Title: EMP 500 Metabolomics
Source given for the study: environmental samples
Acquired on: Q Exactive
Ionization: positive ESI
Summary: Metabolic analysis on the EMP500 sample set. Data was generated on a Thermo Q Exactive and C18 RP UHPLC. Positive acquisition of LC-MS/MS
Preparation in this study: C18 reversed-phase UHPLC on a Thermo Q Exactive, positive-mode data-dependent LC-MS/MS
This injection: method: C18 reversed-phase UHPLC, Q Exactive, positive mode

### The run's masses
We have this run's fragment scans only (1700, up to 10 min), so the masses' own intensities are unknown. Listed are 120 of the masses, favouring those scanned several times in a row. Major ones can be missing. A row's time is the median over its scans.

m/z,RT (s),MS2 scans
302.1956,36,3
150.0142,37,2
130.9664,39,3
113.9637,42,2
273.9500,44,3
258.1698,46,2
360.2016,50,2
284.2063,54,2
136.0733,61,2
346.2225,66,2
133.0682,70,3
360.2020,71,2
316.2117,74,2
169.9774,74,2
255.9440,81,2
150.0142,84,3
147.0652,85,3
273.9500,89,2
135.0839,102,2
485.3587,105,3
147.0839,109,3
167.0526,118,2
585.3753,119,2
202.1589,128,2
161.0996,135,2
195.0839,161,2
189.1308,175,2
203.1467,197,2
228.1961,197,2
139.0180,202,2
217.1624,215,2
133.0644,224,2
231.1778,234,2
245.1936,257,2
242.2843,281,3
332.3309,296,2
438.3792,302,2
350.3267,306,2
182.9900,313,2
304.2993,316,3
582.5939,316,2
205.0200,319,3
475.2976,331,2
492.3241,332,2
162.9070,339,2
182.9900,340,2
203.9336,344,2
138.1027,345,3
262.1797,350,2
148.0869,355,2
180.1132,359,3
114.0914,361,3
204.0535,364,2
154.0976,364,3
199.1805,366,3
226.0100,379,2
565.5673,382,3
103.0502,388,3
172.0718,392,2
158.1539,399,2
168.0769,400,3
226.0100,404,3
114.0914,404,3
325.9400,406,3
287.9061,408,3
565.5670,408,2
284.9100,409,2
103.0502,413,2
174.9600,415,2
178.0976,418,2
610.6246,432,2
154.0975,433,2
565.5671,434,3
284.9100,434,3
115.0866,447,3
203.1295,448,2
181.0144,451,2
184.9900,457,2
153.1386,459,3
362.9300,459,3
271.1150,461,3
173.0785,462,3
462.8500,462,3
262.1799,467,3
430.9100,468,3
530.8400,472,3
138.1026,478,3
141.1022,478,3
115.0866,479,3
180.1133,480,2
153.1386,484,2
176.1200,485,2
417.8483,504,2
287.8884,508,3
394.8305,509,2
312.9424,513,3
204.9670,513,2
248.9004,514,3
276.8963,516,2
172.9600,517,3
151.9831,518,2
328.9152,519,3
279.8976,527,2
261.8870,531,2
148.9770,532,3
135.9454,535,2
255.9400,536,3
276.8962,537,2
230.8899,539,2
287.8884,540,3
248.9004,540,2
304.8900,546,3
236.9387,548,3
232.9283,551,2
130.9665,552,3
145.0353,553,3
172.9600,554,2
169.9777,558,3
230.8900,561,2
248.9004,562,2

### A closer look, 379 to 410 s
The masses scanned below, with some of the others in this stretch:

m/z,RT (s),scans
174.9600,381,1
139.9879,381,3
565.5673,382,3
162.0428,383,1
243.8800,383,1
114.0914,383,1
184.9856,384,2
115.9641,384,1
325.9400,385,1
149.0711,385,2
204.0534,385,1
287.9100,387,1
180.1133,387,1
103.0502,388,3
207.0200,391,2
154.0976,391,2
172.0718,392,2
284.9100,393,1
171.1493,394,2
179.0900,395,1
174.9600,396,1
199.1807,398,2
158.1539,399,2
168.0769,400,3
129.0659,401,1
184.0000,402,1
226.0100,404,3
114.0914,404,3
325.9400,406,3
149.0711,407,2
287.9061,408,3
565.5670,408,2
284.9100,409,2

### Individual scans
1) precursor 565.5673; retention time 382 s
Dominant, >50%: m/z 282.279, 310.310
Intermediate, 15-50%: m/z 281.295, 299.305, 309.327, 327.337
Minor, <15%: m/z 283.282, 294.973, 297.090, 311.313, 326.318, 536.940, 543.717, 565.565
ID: Likely N-[2-(hexadecanoylamino)ethyl]octadecanamide, CCCCCCCCCCCCCCCCCC(=O)NCCNC(=O)CCCCCCCCCCCCCCC or a close isomer (C36H72N2O2, [M+H]+). (p = 0.73).
Fragment ions:
  m/z 565.565 C36H73N2O2+ precursor
  m/z 327.337 C20H43N2O+
  m/z 310.310 C20H40NO+
  m/z 309.327 C20H41N2+
  m/z 299.305 C18H39N2O+
  m/z 282.279 C18H36NO+
  m/z 281.295 C18H37N2+

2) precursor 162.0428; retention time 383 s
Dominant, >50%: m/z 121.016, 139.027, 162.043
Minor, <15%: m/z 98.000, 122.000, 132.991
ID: Probably not a sample metabolite as such: calcium adduct ion, CaC2H10N4O2+. (p = 0.67)

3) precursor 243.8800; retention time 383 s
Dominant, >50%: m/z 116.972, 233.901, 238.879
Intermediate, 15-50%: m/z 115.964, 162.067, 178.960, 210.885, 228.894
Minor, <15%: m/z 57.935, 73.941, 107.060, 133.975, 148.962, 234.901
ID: Reads as inorganic or metal-containing ion. (p = 0.80)

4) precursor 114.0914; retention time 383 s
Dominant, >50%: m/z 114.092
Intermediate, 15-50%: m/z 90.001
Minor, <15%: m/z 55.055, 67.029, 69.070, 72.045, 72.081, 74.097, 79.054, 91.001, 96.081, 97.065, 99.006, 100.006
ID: C6H12NO+; most likely C6H11NO as [M+H]+. No structure assigned.

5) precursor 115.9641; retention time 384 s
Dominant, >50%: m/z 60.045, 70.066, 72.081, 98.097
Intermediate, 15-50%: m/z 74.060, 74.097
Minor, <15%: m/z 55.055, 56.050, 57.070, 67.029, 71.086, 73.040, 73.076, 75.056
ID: Formula: undetermined. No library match.

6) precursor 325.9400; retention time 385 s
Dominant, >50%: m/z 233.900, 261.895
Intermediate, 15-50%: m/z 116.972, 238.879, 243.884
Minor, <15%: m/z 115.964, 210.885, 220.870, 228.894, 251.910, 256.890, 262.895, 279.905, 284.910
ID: Reads as inorganic or metal-containing ion. (p = 0.80)

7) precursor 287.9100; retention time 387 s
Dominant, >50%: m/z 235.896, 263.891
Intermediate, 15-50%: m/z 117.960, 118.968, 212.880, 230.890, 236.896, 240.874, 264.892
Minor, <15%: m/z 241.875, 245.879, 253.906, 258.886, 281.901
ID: Reads as inorganic or metal-containing ion. (p = 0.80)

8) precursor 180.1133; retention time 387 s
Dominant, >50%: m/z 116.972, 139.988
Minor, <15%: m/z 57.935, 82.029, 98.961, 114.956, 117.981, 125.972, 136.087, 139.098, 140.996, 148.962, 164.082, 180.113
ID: Reads as inorganic or metal-containing ion. A better scan would help confirm this. (p = 0.78)

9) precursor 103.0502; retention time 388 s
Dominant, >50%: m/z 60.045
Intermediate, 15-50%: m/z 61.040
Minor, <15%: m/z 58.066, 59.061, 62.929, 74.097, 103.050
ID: Likely Acetylurea, CC(=O)NC(N)=O (C3H6N2O2, [M+H]+). (p = 0.80).
Fragment ions:
  m/z 103.050 C3H7N2O2+ precursor
  m/z 60.045 C2H6NO+ (HNCO lost)
Candidates for C3H6N2O2 [M+H]+, with the chance of each:
  Acetylurea, CC(=O)NC(N)=O 80%
  other 20%

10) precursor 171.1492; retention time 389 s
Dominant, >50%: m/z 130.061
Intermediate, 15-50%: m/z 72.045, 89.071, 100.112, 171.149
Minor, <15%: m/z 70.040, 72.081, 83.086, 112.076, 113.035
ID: C9H19N2O+; most likely C9H18N2O as [M+H]+. No structure assigned. Much of the strong signal is not assigned to this ion.

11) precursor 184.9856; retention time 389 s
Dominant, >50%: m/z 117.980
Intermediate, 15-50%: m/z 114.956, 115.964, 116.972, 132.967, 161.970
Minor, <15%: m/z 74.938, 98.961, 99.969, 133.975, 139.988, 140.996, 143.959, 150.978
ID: Reads as inorganic or metal-containing ion. (p = 0.80)

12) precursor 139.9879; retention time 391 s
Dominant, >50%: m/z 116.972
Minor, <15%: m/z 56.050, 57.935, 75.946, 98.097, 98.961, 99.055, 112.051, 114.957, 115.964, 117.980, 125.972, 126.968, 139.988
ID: Reads as inorganic or metal-containing ion. (p = 0.80)

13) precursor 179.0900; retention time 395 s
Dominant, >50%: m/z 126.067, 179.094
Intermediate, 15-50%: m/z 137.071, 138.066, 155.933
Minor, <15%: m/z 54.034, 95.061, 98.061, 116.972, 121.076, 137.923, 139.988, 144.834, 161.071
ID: Low-mass fragments fit 126.067 C5H8N3O+, 98.061 C5H8NO+, 95.061 C5H7N2+, 54.034 C3H4N+. Formula: undetermined. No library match.

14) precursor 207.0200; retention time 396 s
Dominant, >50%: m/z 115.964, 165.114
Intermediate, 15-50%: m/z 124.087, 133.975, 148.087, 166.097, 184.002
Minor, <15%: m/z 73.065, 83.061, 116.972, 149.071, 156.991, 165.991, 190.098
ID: Formula: undetermined. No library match.

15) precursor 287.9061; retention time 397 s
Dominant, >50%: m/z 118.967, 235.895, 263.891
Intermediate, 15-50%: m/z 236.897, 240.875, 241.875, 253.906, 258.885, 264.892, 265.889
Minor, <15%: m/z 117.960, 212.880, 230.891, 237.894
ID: Reads as inorganic or metal-containing ion. (p = 0.80)

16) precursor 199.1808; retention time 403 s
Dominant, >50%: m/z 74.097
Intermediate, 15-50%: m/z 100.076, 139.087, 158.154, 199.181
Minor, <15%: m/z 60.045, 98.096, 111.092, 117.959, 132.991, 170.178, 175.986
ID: C11H23N2O+; most likely C11H22N2O as [M+H]+. No structure assigned. (p = 0.84).
Fragment ions:
  m/z 199.181 C11H23N2O+ precursor
  m/z 158.154 C9H20NO+ (C2H3N lost)
  m/z 111.092 C6H11N2+ (C5H12O lost)
  m/z 100.076 C5H10NO+ (C6H13N lost)
  m/z 98.096 C6H12N+ (C5H11NO lost)
  m/z 74.097 C4H12N+ (C7H11NO lost)
  m/z 60.045 C2H6NO+ (C9H17N lost)
Candidates for C11H22N2O [M+H]+, with the chance of each:
  3-cyclohexyl-1,1-diethylurea, CCN(CC)C(=O)NC1CCCCC1 36%
  other 64%

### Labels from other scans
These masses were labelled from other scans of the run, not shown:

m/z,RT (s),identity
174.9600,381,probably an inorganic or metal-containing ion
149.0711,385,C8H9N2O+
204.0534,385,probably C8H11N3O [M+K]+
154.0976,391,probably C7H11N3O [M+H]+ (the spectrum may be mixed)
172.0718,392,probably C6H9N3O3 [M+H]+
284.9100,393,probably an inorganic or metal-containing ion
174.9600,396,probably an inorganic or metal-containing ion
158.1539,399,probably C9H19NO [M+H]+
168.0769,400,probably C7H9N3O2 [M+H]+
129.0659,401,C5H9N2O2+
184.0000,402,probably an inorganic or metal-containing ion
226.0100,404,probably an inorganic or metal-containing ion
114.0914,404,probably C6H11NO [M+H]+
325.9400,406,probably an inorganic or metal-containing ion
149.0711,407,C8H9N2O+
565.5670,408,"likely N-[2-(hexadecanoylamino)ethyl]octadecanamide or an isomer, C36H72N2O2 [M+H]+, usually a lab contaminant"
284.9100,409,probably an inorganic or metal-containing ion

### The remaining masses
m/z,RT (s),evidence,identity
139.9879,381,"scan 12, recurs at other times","probably an inorganic or metal-containing ion (perhaps background, or a peak's tail)"
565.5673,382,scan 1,"likely N-[2-(hexadecanoylamino)ethyl]octadecanamide or an isomer, C36H72N2O2 [M+H]+, usually a lab contaminant"
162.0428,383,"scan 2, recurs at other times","probably a calcium adduct ion (perhaps background, or a peak's tail)"
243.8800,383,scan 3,probably an inorganic or metal-containing ion
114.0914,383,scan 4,probably C6H11NO [M+H]+
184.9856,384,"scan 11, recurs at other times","probably an inorganic or metal-containing ion (perhaps background, or a peak's tail)"
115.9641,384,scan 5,not assigned
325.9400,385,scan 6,probably an inorganic or metal-containing ion
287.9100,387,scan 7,probably an inorganic or metal-containing ion
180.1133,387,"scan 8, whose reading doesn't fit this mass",not assigned
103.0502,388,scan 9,"likely Acetylurea, C3H6N2O2 [M+H]+"
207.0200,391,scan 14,not assigned
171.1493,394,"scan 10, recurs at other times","probably C9H18N2O [M+H]+ (the spectrum may be mixed) (perhaps background, or a peak's tail)"
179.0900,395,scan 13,not assigned
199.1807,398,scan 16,probably C11H22N2O [M+H]+
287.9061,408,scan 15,probably an inorganic or metal-containing ion